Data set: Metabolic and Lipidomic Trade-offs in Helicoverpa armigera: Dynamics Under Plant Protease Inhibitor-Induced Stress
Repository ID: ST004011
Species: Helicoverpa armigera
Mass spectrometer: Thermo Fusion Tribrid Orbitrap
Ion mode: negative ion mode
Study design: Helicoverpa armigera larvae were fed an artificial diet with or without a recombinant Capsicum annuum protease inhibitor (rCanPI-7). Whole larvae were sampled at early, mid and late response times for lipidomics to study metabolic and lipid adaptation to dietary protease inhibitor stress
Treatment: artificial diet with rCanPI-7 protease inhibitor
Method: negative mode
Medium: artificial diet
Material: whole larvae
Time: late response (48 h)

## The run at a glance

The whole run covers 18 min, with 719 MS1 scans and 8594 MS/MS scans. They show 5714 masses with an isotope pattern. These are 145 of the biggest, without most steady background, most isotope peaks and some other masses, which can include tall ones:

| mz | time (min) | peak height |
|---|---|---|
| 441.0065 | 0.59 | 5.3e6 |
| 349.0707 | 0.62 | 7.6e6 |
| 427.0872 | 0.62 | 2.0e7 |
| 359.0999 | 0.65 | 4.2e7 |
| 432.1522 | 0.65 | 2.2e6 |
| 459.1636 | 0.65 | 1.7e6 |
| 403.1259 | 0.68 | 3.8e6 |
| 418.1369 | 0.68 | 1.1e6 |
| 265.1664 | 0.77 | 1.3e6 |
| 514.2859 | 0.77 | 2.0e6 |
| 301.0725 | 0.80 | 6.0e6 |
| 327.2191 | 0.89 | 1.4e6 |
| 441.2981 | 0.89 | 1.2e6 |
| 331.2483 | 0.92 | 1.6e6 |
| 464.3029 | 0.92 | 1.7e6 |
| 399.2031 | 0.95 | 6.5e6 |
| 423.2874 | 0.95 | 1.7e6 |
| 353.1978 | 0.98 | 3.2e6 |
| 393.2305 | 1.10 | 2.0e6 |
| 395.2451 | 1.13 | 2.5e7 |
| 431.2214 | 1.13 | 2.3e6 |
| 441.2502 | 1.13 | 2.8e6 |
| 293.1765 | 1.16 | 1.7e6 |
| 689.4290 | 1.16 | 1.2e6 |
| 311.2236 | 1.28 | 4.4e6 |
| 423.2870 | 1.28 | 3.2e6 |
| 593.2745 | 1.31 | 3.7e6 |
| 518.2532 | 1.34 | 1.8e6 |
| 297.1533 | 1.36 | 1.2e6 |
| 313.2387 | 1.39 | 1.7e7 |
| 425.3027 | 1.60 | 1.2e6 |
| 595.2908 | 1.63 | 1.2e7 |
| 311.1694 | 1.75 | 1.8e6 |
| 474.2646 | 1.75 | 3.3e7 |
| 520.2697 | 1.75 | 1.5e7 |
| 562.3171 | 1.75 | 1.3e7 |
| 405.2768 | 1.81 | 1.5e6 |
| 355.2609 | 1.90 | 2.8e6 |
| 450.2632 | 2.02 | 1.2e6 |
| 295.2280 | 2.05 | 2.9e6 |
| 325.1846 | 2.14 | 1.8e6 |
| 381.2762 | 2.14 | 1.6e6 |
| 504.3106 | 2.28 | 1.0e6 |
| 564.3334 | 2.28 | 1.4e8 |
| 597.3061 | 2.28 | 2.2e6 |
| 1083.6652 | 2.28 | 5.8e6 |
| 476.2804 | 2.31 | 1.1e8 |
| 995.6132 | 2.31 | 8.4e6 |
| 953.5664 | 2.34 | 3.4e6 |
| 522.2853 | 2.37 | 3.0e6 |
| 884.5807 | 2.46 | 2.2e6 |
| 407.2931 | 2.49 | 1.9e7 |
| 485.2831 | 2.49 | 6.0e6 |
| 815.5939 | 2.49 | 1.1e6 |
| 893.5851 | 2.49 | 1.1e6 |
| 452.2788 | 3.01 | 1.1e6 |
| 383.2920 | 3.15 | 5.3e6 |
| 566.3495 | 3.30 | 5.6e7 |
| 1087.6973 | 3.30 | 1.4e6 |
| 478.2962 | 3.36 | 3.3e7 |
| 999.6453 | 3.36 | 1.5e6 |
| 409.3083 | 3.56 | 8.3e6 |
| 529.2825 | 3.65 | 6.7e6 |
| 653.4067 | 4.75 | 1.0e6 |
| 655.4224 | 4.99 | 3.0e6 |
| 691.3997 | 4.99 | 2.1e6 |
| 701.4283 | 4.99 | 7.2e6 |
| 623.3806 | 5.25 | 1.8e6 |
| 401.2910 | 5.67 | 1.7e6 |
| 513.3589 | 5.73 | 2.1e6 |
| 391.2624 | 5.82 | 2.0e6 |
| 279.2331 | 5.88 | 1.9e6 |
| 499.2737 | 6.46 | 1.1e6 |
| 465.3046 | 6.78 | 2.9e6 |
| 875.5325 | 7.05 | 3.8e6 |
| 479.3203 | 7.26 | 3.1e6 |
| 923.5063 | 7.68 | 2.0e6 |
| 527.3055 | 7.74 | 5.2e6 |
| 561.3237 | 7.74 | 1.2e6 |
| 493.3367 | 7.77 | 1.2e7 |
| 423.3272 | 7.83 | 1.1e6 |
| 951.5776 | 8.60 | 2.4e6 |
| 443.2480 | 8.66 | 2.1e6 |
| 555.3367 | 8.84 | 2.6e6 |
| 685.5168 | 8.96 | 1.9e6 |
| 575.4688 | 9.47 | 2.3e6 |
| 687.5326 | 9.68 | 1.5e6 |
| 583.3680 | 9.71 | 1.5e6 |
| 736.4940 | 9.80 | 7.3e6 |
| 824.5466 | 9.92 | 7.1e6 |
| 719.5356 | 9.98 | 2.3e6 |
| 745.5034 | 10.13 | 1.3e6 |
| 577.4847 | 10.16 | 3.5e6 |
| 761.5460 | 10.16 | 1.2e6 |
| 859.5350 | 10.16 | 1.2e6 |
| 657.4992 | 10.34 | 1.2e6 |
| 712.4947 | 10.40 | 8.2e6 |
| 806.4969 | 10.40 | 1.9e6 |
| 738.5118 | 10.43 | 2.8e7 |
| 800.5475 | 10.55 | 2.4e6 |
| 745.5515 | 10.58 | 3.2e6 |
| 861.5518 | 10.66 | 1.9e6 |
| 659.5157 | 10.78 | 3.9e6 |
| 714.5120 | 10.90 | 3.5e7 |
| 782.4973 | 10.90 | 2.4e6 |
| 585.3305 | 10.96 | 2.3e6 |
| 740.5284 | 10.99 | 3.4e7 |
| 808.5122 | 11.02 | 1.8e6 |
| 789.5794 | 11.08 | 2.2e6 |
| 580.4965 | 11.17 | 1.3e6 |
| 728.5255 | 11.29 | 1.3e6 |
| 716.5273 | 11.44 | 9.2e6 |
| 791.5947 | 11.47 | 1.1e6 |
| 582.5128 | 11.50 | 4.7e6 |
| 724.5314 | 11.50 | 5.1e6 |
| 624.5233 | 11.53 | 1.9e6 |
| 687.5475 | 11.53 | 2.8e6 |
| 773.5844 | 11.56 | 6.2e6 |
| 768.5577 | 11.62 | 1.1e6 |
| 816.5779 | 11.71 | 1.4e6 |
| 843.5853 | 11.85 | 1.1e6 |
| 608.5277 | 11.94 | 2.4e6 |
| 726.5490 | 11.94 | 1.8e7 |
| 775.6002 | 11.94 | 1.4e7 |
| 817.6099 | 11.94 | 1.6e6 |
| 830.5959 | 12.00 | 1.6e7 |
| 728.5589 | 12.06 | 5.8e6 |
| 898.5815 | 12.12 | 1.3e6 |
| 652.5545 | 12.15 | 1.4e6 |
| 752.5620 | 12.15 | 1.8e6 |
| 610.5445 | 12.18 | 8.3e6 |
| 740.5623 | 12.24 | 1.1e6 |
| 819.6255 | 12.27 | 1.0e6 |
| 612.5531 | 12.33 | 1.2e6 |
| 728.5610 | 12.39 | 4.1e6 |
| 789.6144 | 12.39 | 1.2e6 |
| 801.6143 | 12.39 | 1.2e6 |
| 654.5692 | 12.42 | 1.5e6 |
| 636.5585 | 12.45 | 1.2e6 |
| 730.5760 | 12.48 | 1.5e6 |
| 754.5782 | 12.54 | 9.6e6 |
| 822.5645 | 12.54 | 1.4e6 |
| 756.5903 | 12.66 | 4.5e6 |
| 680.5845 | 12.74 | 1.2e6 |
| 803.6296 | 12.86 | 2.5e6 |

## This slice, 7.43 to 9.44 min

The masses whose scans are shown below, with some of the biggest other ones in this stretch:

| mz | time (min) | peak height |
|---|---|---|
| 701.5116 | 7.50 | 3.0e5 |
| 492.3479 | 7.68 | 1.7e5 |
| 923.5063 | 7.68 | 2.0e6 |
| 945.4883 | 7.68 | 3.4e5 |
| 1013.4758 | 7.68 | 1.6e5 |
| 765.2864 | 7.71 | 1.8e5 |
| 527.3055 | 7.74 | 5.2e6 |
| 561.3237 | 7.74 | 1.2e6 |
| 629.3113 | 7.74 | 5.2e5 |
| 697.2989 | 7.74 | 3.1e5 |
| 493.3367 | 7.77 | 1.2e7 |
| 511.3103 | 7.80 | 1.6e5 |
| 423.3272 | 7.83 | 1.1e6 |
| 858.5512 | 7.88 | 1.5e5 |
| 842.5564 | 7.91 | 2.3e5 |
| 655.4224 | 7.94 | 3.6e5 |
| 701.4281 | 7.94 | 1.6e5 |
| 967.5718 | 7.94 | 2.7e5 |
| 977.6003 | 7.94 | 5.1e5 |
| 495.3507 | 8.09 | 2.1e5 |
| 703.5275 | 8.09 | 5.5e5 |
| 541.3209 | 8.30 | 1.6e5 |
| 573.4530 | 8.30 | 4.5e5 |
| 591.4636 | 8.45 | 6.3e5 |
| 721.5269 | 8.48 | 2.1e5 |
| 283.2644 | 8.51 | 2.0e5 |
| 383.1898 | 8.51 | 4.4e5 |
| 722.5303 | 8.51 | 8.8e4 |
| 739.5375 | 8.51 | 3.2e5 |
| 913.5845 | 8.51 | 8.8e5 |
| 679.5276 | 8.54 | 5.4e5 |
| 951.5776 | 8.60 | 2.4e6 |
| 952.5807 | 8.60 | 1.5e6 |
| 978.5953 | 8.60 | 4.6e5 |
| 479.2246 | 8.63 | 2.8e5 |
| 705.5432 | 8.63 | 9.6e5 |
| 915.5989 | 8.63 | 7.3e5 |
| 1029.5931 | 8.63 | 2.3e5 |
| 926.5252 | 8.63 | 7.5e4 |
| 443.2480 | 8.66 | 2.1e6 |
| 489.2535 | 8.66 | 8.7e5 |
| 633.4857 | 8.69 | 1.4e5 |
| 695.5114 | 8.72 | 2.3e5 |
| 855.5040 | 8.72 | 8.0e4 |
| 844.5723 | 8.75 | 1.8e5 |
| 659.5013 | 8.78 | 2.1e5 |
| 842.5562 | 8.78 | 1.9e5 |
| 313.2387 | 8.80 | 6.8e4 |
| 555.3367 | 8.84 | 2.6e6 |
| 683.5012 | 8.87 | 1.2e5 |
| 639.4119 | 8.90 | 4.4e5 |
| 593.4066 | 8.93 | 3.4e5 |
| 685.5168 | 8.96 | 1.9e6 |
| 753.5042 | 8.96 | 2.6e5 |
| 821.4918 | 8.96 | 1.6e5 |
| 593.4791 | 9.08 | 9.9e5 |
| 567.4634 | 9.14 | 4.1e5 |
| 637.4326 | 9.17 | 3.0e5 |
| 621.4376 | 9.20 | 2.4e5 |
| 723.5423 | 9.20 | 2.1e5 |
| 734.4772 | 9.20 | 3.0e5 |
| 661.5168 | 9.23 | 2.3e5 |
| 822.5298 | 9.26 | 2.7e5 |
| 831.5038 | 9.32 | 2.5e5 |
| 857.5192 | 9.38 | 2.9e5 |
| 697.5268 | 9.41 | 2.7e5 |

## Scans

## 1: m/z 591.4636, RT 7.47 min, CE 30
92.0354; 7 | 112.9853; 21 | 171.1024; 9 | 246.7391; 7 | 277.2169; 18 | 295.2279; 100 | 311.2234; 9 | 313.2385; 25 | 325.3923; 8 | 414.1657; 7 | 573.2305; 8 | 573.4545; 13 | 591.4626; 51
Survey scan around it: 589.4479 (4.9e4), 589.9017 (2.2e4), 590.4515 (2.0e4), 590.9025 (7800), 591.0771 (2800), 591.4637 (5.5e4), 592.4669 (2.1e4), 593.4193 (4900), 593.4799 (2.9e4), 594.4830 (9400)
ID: Composition C36H63O6-; not identified further.
Peak assignments: m/z 591.4626 C36H63O6- precursor; m/z 573.4545 C36H61O5- (loss of H2O); m/z 313.2385 C18H33O4-; m/z 311.2234 C18H31O4-; m/z 295.2279 C18H31O3-; m/z 277.2169 C18H29O2-; m/z 171.1024 C9H15O3-

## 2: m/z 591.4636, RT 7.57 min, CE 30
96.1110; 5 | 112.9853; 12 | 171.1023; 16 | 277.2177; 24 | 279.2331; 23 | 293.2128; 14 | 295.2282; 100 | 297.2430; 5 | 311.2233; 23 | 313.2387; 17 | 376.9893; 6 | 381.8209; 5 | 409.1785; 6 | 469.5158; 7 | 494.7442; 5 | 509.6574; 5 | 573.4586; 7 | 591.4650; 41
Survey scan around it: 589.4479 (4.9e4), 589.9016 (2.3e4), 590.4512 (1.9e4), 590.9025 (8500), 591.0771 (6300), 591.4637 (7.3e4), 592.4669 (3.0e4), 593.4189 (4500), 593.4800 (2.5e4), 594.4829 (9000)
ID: Composition C36H63O6-; not identified further.
Peak assignments: m/z 591.4650 C36H63O6- precursor; m/z 313.2387 C18H33O4-; m/z 311.2233 C18H31O4-; m/z 297.2430 C18H33O3-; m/z 295.2282 C18H31O3-; m/z 293.2128 C18H29O3-; m/z 279.2331 C18H31O2-; m/z 277.2177 C18H29O2-; m/z 171.1023 C9H15O3-

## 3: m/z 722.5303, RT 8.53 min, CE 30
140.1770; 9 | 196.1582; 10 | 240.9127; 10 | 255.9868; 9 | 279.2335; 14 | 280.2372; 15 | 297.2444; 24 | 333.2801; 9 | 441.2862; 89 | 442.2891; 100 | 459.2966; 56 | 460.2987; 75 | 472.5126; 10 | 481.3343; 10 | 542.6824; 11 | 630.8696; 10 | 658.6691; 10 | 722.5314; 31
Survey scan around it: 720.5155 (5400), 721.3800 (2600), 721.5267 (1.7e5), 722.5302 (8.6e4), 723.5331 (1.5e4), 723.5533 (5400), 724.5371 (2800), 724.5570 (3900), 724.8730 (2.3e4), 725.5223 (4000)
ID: Tentative composition C42H73O9-. The selected precursor is its M+1 isotope peak.

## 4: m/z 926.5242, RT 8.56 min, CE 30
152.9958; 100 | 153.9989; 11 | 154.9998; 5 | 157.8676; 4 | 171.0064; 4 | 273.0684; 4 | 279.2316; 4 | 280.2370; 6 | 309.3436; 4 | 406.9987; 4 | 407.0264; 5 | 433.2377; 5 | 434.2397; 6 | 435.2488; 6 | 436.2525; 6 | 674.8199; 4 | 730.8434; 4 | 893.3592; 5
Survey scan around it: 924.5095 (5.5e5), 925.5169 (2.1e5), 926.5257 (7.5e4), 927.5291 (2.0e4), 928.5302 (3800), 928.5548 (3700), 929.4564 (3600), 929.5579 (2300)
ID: C45H83O15P2-; most likely C45H84O15P2 as [M-H]-. No structure assigned. The selected precursor is its M+1 isotope peak.

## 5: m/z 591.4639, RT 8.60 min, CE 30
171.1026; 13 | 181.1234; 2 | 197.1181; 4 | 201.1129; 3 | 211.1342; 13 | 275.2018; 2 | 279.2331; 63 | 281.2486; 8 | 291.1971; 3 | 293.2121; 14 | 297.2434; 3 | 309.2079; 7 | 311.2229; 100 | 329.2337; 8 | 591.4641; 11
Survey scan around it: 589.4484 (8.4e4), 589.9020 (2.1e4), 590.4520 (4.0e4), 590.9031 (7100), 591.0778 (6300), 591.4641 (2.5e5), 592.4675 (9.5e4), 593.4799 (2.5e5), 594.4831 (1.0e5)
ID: Composition C36H63O6-; not identified further.
Peak assignments: m/z 591.4641 C36H63O6- precursor; m/z 329.2337 C18H33O5-; m/z 311.2229 C18H31O4-; m/z 309.2079 C18H29O4-; m/z 293.2121 C18H29O3-; m/z 281.2486 C18H33O2-; m/z 279.2331 C18H31O2-; m/z 211.1342 C12H19O3-; m/z 197.1181 C11H17O3-; m/z 171.1026 C9H15O3-

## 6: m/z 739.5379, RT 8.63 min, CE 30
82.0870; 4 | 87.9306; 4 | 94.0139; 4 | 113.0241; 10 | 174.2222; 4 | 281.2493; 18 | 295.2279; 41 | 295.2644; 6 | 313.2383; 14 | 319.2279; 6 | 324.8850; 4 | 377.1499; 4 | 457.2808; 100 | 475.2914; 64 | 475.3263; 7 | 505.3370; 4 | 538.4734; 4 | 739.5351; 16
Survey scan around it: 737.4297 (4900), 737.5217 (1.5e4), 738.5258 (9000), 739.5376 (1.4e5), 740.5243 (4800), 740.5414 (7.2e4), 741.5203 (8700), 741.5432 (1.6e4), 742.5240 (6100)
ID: C42H75O10-; most likely C42H76O10 as [M-H]-. No structure assigned.
Peak assignments: m/z 739.5351 C42H75O10- precursor; m/z 475.3263 C25H47O8-; m/z 475.2914 C24H43O9-; m/z 457.2808 C24H41O8-; m/z 319.2279 C20H31O3-; m/z 313.2383 C18H33O4-; m/z 295.2644 C19H35O2-; m/z 295.2279 C18H31O3-; m/z 281.2493 C18H33O2-; m/z 113.0241 C5H5O3-

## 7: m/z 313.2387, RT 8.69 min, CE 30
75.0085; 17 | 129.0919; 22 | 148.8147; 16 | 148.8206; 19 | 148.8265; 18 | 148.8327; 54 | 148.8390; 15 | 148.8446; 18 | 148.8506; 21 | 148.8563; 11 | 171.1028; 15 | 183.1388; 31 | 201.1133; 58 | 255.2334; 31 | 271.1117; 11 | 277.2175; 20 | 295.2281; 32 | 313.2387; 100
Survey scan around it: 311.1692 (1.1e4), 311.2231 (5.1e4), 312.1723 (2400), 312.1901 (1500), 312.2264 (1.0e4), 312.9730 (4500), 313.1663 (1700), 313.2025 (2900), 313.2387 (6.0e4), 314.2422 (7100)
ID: Composition C18H33O4-; not identified further.
Peak assignments: m/z 313.2387 C18H33O4- precursor; m/z 295.2281 C18H31O3- (loss of H2O); m/z 277.2175 C18H29O2- (loss of 2 H2O); m/z 255.2334 C16H31O2- (loss of C2H2O2); m/z 201.1133 C10H17O4-; m/z 183.1388 C11H19O2-; m/z 171.1028 C9H15O3-; m/z 129.0919 C7H13O2-; m/z 75.0085 C2H3O3-

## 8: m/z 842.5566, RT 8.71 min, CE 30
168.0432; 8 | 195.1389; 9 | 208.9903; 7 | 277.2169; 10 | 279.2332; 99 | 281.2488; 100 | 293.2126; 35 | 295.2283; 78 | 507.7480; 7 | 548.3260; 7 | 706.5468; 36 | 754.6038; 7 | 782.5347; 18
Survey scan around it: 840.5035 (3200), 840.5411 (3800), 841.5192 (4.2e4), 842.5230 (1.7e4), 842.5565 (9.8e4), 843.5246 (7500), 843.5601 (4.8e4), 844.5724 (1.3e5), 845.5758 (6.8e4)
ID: [M+HCOO]- of PC 36:4;O, C44H80NO9P.
Peak assignments: m/z 782.5347 C43H77NO9P- (loss of C2H4O2); m/z 548.3260 C30H46NO8-; m/z 295.2283 C18H31O3-; m/z 293.2126 C18H29O3-; m/z 281.2488 C18H33O2-; m/z 279.2332 C18H31O2-; m/z 277.2169 C18H29O2-; m/z 195.1389 C12H19O2-; m/z 168.0432 C4H11NO4P-

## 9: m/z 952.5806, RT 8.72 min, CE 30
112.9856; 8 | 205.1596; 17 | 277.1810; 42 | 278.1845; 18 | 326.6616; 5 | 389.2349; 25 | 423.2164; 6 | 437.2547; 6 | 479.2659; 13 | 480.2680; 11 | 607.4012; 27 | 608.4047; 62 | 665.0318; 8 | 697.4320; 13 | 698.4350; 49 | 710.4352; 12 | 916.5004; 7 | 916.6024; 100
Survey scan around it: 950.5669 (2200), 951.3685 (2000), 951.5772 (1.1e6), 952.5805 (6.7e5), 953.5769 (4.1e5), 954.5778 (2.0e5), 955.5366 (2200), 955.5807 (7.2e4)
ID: C56H84ClO10-; most likely C56H84O10 as [M+Cl]-. No structure assigned. The selected precursor is its M+1 isotope peak.

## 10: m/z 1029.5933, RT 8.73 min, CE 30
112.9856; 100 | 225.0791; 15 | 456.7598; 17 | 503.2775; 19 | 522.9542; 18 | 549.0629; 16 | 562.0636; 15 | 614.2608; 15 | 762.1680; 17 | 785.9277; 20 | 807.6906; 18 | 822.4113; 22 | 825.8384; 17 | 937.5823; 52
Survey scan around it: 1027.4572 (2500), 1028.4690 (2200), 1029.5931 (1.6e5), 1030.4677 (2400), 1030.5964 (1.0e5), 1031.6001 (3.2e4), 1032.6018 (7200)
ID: Composition C58H84F3O12-; not identified further. Another ion of the same compound would help confirm this.
Peak assignments: m/z 822.4113 C47H60F2O10-•; m/z 225.0791 C8H14FO6-; m/z 112.9856 C2F3O2-

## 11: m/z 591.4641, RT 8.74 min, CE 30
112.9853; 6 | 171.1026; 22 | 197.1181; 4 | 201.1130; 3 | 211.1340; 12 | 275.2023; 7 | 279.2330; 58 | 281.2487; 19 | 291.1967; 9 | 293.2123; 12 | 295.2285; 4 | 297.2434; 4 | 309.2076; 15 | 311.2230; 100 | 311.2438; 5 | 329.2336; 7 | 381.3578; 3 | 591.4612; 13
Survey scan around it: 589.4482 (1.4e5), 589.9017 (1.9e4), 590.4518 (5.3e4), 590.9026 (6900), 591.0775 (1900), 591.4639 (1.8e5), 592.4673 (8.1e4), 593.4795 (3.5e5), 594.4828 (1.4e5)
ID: Composition C36H63O6-; not identified further. Class: Fatty Acyls.
Peak assignments: m/z 591.4612 C36H63O6- precursor; m/z 329.2336 C18H33O5-; m/z 311.2230 C18H31O4-; m/z 309.2076 C18H29O4-; m/z 293.2123 C18H29O3-; m/z 291.1967 C18H27O3-; m/z 281.2487 C18H33O2-; m/z 279.2330 C18H31O2-; m/z 275.2023 C18H27O2-; m/z 211.1340 C12H19O3-; m/z 197.1181 C11H17O3-; m/z 171.1026 C9H15O3-

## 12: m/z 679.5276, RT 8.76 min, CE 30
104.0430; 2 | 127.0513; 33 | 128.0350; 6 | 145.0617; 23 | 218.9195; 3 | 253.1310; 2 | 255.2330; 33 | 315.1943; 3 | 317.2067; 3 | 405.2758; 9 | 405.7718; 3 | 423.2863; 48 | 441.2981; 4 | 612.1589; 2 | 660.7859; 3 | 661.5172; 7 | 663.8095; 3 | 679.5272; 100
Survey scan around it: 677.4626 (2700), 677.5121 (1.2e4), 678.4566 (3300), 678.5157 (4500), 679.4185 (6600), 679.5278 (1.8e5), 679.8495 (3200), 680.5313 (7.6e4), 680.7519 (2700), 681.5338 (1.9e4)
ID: Composition C39H71N2O7-; not identified further.
Peak assignments: m/z 679.5272 C39H71N2O7- precursor; m/z 661.5172 C39H69N2O6- (loss of H2O); m/z 441.2981 C23H41N2O6-; m/z 423.2863 C23H39N2O5-; m/z 405.2758 C23H37N2O4-; m/z 317.2067 C15H29N2O5-; m/z 315.1943 C15H27N2O5-; m/z 255.2330 C16H31O2-; m/z 253.1310 C10H21O7-; m/z 145.0617 C5H9N2O3-; m/z 128.0350 C5H6NO3-; m/z 127.0513 C5H7N2O2-

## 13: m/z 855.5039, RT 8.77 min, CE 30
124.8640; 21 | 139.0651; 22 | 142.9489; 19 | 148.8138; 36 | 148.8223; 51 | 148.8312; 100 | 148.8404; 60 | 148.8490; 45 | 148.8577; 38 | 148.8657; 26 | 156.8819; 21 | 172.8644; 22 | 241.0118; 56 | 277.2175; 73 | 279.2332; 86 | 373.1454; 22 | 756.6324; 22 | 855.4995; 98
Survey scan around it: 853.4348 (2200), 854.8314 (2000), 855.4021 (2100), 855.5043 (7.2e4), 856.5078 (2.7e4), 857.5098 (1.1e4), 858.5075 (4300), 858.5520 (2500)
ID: Lipid: PI 18:2_18:3 (C45H77O13P, [M-H]-).
Peak assignments: m/z 855.4995 C45H76O13P- precursor; m/z 373.1454 C24H21O4-; m/z 279.2332 C18H31O2-; m/z 277.2175 C18H29O2-; m/z 241.0118 C6H10O8P-

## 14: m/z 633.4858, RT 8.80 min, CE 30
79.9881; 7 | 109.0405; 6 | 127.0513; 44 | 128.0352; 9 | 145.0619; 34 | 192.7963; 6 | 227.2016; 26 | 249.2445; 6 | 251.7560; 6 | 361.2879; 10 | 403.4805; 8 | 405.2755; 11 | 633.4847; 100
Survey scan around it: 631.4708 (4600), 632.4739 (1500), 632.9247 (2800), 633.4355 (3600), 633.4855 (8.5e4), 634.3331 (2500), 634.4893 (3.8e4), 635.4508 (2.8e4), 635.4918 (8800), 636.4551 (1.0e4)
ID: Composition C37H65N2O6-; not identified further. Class: Carboxylic acids and derivatives.
Peak assignments: m/z 633.4847 C37H65N2O6- precursor; m/z 405.2755 C23H37N2O4-; m/z 361.2879 C22H37N2O2-; m/z 227.2016 C14H27O2-; m/z 145.0619 C5H9N2O3-; m/z 128.0352 C5H6NO3-; m/z 127.0513 C5H7N2O2-; m/z 109.0405 C5H5N2O-

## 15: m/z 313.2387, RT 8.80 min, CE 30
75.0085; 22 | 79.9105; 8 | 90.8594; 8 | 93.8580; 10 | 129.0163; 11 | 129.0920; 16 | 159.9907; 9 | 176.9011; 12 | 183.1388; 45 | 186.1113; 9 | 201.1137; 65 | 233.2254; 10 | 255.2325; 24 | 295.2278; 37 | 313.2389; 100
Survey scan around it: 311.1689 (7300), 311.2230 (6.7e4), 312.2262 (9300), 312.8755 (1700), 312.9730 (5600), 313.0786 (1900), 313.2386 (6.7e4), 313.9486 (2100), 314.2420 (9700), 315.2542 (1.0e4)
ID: Composition C18H33O4-; not identified further. Class: Fatty Acyls.
Peak assignments: m/z 313.2389 C18H33O4- precursor; m/z 295.2278 C18H31O3- (loss of H2O); m/z 255.2325 C16H31O2- (loss of C2H2O2); m/z 201.1137 C10H17O4-; m/z 183.1388 C11H19O2-; m/z 129.0920 C7H13O2-; m/z 75.0085 C2H3O3-

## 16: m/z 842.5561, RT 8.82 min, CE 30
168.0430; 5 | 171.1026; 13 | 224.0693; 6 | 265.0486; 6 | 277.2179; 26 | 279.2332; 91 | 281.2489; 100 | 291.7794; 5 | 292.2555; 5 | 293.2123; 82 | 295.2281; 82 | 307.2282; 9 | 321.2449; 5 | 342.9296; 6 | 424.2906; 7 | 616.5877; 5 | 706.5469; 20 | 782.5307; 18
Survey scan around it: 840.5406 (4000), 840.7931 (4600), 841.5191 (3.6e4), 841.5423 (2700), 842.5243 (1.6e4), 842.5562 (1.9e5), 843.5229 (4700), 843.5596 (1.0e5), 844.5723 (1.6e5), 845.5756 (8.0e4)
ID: [M+HCOO]- of PC 36:4;O, C44H80NO9P.
Peak assignments: m/z 782.5307 C43H77NO9P- (loss of C2H4O2); m/z 424.2906 C20H42NO8-; m/z 321.2449 C20H33O3-; m/z 307.2282 C19H31O3-; m/z 295.2281 C18H31O3-; m/z 293.2123 C18H29O3-; m/z 281.2489 C18H33O2-; m/z 279.2332 C18H31O2-; m/z 277.2179 C18H29O2-; m/z 265.0486 C9H14O7P-; m/z 224.0693 C7H15NO5P-; m/z 171.1026 C9H15O3-; m/z 168.0430 C4H11NO4P-

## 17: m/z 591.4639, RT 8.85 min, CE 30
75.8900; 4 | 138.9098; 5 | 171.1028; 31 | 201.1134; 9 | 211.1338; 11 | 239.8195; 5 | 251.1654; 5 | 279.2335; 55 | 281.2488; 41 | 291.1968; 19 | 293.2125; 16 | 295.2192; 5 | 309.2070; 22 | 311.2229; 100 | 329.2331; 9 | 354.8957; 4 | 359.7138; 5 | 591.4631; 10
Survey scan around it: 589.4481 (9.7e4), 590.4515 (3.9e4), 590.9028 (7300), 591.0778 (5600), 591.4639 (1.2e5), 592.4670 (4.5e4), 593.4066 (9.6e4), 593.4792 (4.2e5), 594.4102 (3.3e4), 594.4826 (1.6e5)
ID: Composition C36H63O6-; not identified further.
Peak assignments: m/z 591.4631 C36H63O6- precursor; m/z 329.2331 C18H33O5-; m/z 311.2229 C18H31O4-; m/z 309.2070 C18H29O4-; m/z 293.2125 C18H29O3-; m/z 291.1968 C18H27O3-; m/z 281.2488 C18H33O2-; m/z 279.2335 C18H31O2-; m/z 251.1654 C15H23O3-; m/z 211.1338 C12H19O3-; m/z 201.1134 C10H17O4-; m/z 171.1028 C9H15O3-

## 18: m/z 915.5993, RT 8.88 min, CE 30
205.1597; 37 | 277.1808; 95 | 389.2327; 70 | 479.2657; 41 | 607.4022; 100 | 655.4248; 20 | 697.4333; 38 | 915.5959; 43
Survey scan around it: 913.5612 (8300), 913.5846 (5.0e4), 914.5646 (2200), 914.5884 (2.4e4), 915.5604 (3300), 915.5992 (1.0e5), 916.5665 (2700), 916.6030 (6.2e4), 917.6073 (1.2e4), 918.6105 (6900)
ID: [M-H]- of C56H84O10; best candidate, uncertain: CC(C)(C)c1cc(CCC(=O)OCC(CO)(COC(=O)CCc2cc(C(C)(C)C)c(O)c(C(C)(C)C)c2)COC(=O)CCc2cc(C(C)(C)C)c(O)c(C(C)(C)C)c2)cc(C(C)(C)C)c1O.
Peak assignments: m/z 915.5959 C56H83O10- precursor; m/z 697.4333 C41H61O9-; m/z 655.4248 C39H59O8-; m/z 607.4022 C38H55O6-; m/z 479.2657 C26H39O8-; m/z 389.2327 C23H33O5-; m/z 277.1808 C17H25O3-; m/z 205.1597 C14H21O-
Candidates for C56H84O10 [M-H]-, with the chance of each: CC(C)(C)c1cc(CCC(=O)OCC(CO)(COC(=O)CCc2cc(C(C)(C)C)c(O)c(C(C)(C)C)c2)COC(=O)CCc2cc(C(C)(C)C)c(O)c(C(C)(C)C)c2)cc(C(C)(C)C)c1O (62%); other (38%)

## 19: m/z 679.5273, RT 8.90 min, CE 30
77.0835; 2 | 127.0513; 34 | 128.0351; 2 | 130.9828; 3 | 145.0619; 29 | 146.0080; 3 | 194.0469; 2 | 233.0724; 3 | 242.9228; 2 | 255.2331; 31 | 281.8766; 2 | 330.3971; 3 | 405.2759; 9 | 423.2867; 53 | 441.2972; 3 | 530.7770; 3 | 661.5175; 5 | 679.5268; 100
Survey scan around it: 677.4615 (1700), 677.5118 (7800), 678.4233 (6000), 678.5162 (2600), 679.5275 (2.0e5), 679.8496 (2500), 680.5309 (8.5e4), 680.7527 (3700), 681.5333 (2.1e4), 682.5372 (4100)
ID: Composition C39H71N2O7-; not identified further.
Peak assignments: m/z 679.5268 C39H71N2O7- precursor; m/z 661.5175 C39H69N2O6- (loss of H2O); m/z 441.2972 C23H41N2O6-; m/z 423.2867 C23H39N2O5-; m/z 405.2759 C23H37N2O4-; m/z 255.2331 C16H31O2-; m/z 233.0724 C15H9N2O-; m/z 194.0469 C9H8NO4-; m/z 145.0619 C5H9N2O3-; m/z 128.0351 C5H6NO3-; m/z 127.0513 C5H7N2O2-

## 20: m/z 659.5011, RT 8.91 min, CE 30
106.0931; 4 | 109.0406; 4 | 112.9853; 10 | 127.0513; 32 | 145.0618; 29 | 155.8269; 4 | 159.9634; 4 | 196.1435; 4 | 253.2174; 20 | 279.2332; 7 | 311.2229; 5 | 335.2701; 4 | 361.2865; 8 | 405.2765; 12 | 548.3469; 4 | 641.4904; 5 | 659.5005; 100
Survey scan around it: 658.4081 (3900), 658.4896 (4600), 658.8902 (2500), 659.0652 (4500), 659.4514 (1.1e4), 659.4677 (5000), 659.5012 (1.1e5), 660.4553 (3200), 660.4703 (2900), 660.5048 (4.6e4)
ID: Tentative composition C39H67N2O6-.
Peak assignments: m/z 659.5005 C39H67N2O6- precursor; m/z 641.4904 C39H65N2O5- (loss of H2O); m/z 405.2765 C23H37N2O4-; m/z 361.2865 C22H37N2O2-; m/z 335.2701 C20H35N2O2-; m/z 311.2229 C18H31O4-; m/z 279.2332 C18H31O2-; m/z 253.2174 C16H29O2-; m/z 145.0618 C5H9N2O3-; m/z 127.0513 C5H7N2O2-; m/z 109.0406 C5H5N2O-

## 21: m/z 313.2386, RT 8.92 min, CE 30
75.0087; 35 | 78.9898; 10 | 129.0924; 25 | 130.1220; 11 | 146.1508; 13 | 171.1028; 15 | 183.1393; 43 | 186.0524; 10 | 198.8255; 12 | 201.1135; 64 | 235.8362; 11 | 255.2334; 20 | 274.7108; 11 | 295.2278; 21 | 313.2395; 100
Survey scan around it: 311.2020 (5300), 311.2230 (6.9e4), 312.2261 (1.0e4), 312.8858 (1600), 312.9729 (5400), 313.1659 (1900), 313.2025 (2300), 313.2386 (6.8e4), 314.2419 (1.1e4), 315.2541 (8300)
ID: Composition C18H33O4-; not identified further.
Peak assignments: m/z 313.2395 C18H33O4- precursor; m/z 295.2278 C18H31O3- (loss of H2O); m/z 255.2334 C16H31O2- (loss of C2H2O2); m/z 201.1135 C10H17O4-; m/z 183.1393 C11H19O2-; m/z 171.1028 C9H15O3-; m/z 129.0924 C7H13O2-; m/z 75.0087 C2H3O3-

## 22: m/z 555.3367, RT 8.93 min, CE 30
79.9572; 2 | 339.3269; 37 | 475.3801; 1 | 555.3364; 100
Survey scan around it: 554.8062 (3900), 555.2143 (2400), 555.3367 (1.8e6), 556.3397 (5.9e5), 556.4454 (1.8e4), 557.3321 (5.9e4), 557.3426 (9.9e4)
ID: C30H51O7S-; most likely C30H52O7S as [M-H]-. No structure assigned.
Peak assignments: m/z 555.3364 C30H51O7S- precursor; m/z 339.3269 C22H43O2-

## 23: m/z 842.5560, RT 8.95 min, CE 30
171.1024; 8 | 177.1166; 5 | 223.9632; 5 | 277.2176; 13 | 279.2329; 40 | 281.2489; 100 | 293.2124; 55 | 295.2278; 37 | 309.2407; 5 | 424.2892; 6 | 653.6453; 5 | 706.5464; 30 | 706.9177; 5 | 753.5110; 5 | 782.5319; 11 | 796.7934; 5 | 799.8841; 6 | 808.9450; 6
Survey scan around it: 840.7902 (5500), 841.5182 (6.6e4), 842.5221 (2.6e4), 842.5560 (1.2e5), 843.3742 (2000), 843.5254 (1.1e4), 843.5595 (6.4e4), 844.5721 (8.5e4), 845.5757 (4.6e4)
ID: [M+HCOO]- of PC 36:4;O, C44H80NO9P.
Peak assignments: m/z 782.5319 C43H77NO9P- (loss of C2H4O2); m/z 295.2278 C18H31O3-; m/z 293.2124 C18H29O3-; m/z 281.2489 C18H33O2-; m/z 279.2329 C18H31O2-; m/z 277.2176 C18H29O2-; m/z 171.1024 C9H15O3-

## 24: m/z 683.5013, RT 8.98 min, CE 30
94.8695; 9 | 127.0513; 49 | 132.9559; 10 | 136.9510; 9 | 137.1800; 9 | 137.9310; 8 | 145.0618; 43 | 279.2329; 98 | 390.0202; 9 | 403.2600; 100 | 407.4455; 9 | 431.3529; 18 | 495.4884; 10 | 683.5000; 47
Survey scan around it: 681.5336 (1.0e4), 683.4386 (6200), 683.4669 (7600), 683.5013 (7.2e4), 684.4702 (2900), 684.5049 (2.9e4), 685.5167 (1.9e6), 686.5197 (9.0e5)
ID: Composition C41H67N2O6-; not identified further. Class: Carboxylic acids and derivatives.
Peak assignments: m/z 683.5000 C41H67N2O6- precursor; m/z 431.3529 C28H47O3-; m/z 403.2600 C23H35N2O4-; m/z 279.2329 C18H31O2-; m/z 145.0618 C5H9N2O3-; m/z 127.0513 C5H7N2O2-

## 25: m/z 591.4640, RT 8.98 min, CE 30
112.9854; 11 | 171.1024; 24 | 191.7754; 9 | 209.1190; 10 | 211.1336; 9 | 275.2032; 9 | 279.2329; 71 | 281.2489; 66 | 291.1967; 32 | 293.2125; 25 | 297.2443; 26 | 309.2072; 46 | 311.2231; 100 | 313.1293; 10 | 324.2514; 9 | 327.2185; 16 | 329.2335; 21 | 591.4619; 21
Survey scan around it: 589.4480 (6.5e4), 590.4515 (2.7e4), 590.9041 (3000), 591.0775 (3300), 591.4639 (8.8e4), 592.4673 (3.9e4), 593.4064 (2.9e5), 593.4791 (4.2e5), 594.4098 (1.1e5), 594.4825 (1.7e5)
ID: C36H63O6-; most likely C36H64O6 as [M-H]-. No structure assigned. Class: Fatty Acyls.
Peak assignments: m/z 591.4619 C36H63O6- precursor; m/z 329.2335 C18H33O5-; m/z 327.2185 C18H31O5-; m/z 311.2231 C18H31O4-; m/z 309.2072 C18H29O4-; m/z 297.2443 C18H33O3-; m/z 293.2125 C18H29O3-; m/z 291.1967 C18H27O3-; m/z 281.2489 C18H33O2-; m/z 279.2329 C18H31O2-; m/z 275.2032 C18H27O2-; m/z 211.1336 C12H19O3-; m/z 209.1190 C12H17O3-; m/z 171.1024 C9H15O3-
Candidates for C36H64O6 [M-H]-, with the chance of each: CCCCCCCCC=CCCCCCCC(OC(=O)CCCCCCCC=CCCCCCCCC(=O)O)C(=O)O (11%); 12-(12-hydroxy-2-oxooctadec-9-enoyl)oxyoctadec-9-enoic acid, CCCCCCC(O)CC=CCCCCCCC(=O)C(=O)OC(CC=CCCCCCCCC(=O)O)CCCCCC (9%); CCCCCC=CCC=CCCCCCCCC(=O)OC(C=CC(CCCCCCCC(=O)O)OO)CCCCCC (in silico) (3%); other (77%)

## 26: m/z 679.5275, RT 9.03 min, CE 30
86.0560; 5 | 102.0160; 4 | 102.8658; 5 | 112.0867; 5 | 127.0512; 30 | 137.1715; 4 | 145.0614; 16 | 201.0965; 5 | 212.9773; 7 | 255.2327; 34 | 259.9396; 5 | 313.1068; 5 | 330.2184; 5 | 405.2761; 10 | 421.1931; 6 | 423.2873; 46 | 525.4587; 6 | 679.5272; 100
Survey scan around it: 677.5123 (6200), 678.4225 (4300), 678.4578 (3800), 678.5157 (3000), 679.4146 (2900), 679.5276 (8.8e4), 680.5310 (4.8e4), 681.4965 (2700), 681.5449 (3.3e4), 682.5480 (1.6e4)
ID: Composition C39H71N2O7-; not identified further. Class: Carboxylic acids and derivatives.
Peak assignments: m/z 679.5272 C39H71N2O7- precursor; m/z 525.4587 C35H59NO2-•; m/z 423.2873 C23H39N2O5-; m/z 405.2761 C23H37N2O4-; m/z 313.1068 C18H17O5-; m/z 255.2327 C16H31O2-; m/z 145.0614 C5H9N2O3-; m/z 127.0512 C5H7N2O2-

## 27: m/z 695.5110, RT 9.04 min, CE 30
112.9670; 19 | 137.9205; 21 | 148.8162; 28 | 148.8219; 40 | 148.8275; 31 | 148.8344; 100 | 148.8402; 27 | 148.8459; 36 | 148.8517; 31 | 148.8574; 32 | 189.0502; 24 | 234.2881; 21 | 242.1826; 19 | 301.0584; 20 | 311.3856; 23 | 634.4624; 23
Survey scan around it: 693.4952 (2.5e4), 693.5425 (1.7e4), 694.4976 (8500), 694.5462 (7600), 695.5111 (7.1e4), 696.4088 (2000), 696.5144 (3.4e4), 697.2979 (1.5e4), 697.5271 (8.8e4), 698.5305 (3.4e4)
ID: Likely inorganic or metal-containing ion.

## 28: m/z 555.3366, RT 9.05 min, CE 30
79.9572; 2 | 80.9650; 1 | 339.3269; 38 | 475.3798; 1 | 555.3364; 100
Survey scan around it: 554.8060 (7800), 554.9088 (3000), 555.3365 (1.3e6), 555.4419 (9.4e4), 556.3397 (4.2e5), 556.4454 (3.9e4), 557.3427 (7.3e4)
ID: C30H51O7S-; most likely C30H52O7S as [M-H]-. No structure assigned.
Peak assignments: m/z 555.3364 C30H51O7S- precursor; m/z 339.3269 C22H43O2-

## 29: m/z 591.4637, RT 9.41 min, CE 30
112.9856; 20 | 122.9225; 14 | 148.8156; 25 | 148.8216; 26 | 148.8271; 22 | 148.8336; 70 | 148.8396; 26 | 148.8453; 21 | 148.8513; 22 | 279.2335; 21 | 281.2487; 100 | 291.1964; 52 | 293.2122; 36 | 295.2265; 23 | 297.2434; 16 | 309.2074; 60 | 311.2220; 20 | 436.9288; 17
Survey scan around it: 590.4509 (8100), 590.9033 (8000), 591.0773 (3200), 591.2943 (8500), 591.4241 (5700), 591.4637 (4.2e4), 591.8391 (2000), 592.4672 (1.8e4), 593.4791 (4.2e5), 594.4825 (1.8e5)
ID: Composition C36H63O6-; not identified further.
Peak assignments: m/z 311.2220 C18H31O4-; m/z 309.2074 C18H29O4-; m/z 297.2434 C18H33O3-; m/z 295.2265 C18H31O3-; m/z 293.2122 C18H29O3-; m/z 291.1964 C18H27O3-; m/z 281.2487 C18H33O2-; m/z 279.2335 C18H31O2-

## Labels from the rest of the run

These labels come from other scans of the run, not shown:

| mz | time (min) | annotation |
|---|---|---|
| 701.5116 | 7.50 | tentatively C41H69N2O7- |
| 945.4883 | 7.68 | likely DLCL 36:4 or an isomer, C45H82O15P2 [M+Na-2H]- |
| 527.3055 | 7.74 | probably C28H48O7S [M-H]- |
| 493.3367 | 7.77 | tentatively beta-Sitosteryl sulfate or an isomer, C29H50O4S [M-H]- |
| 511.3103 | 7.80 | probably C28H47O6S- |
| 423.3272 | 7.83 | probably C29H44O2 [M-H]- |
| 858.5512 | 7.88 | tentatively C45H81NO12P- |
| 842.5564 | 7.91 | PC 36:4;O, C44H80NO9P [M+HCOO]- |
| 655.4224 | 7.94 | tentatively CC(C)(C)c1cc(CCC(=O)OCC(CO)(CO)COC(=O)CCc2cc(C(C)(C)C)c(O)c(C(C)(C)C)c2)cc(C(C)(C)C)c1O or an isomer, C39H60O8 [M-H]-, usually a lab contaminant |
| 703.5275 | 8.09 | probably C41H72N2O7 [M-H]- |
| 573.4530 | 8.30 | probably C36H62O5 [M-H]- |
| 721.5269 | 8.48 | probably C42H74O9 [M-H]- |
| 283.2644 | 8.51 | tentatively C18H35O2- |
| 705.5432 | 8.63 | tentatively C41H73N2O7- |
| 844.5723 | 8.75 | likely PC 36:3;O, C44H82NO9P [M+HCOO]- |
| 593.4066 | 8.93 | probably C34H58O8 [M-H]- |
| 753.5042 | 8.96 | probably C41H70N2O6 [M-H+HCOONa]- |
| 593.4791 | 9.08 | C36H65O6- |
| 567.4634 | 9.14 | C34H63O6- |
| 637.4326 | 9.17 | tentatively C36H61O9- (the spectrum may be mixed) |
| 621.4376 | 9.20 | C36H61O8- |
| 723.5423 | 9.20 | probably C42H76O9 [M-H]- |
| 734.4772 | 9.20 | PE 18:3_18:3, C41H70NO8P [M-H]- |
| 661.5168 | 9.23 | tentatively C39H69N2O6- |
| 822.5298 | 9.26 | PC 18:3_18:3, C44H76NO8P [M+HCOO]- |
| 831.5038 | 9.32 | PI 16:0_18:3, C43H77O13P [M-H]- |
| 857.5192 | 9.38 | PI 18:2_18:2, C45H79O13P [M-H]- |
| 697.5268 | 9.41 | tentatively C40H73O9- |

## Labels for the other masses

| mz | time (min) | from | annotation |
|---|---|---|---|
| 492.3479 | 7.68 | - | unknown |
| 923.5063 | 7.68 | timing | probably [M-H]- of the molecule that gives 945.4883 (likely DLCL 36:4 or an isomer) |
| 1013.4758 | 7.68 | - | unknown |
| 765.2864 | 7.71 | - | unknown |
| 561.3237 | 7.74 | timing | probably [M-H+HCOONa]- of the molecule that gives 493.3367 (tentatively beta-Sitosteryl sulfate or an isomer) |
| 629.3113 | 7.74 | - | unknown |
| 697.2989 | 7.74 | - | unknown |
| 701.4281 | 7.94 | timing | probably [M+HCOO]- of the molecule that gives 655.4224 (C39H60O8), usually a lab contaminant |
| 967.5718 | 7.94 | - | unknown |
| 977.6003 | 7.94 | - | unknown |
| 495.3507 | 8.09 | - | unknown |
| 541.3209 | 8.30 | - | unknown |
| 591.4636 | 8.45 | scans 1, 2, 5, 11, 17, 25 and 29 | probably C36H64O6 [M-H]- |
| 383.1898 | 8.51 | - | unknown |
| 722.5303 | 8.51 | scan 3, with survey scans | probably an isotope peak of 721.5269 |
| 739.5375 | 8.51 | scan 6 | probably C42H76O10 [M-H]- |
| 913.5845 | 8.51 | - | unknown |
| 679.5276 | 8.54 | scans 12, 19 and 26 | C39H71N2O7- |
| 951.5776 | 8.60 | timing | probably [M+Cl]- of the molecule that gives 915.5989 (C56H84O10), usually a lab contaminant |
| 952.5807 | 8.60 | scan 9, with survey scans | probably an isotope peak of 951.5776 |
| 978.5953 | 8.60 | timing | probably [M+NO3]- of the molecule that gives 915.5989 (C56H84O10), usually a lab contaminant |
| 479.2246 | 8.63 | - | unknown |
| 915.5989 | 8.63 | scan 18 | tentatively CC(C)(C)c1cc(CCC(=O)OCC(CO)(COC(=O)CCc2cc(C(C)(C)C)c(O)c(C(C)(C)C)c2)COC(=O)CCc2cc(C(C)(C)C)c(O)c(C(C)(C)C)c2)cc(C(C)(C)C)c1O, C56H84O10 [M-H]-, usually a lab contaminant |
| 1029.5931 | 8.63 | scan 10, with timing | probably [M+CF3COO]- of the molecule that gives 915.5989 (C56H84O10), usually a lab contaminant |
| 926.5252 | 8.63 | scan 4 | perhaps an isotope peak of C45H83O15P2- |
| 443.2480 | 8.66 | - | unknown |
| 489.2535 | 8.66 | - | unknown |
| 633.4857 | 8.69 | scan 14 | C37H65N2O6- |
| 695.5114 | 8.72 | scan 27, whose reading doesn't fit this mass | unknown |
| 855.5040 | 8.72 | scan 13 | PI 18:2_18:3, C45H77O13P [M-H]- |
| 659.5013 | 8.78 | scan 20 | tentatively C39H67N2O6- |
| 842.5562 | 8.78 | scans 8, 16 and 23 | PC 36:4;O, C44H80NO9P [M+HCOO]- |
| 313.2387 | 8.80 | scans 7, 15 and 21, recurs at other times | C18H33O4- (perhaps background, or a peak's tail) |
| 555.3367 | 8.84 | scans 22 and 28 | probably C30H52O7S [M-H]- |
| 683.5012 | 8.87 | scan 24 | C41H67N2O6- |
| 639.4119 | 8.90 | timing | probably [M+HCOO]- of the molecule that gives 593.4066 (C34H58O8) |
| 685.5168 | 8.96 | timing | probably [M-H]- of the molecule that gives 753.5042 (C41H70N2O6) |
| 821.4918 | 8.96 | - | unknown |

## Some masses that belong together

- At 7.68 min, 2 masses probably come from one molecule, likely DLCL 36:4 or an isomer (C45H82O15P2): 945.4883 [M+Na-2H]- and 923.5063 [M-H]-.
- At 7.77 min, 2 masses probably come from one molecule, tentatively beta-Sitosteryl sulfate or an isomer (C29H50O4S): 493.3367 [M-H]- and 561.3237 [M-H+HCOONa]-.
- At 7.94 min, 2 masses probably come from one molecule, tentatively CC(C)(C)c1cc(CCC(=O)OCC(CO)(CO)COC(=O)CCc2cc(C(C)(C)C)c(O)c(C(C)(C)C)c2)cc(C(C)(C)C)c1O or an isomer (C39H60O8), usually a lab contaminant: 655.4224 [M-H]- and 701.4281 [M+HCOO]-.
- At 8.63 min, 4 masses probably come from one molecule, tentatively CC(C)(C)c1cc(CCC(=O)OCC(CO)(COC(=O)CCc2cc(C(C)(C)C)c(O)c(C(C)(C)C)c2)COC(=O)CCc2cc(C(C)(C)C)c(O)c(C(C)(C)C)c2)cc(C(C)(C)C)c1O (C56H84O10), usually a lab contaminant: 915.5989 [M-H]-, 951.5776 [M+Cl]-, 978.5953 [M+NO3]- and 1029.5931 [M+CF3COO]-.
- At 8.93 min, 2 masses probably come from one molecule, C34H58O8: 593.4066 [M-H]- and 639.4119 [M+HCOO]-.
- At 8.96 min, 2 masses probably come from one molecule, C41H70N2O6: 753.5042 [M-H+HCOONa]- and 685.5168 [M-H]-.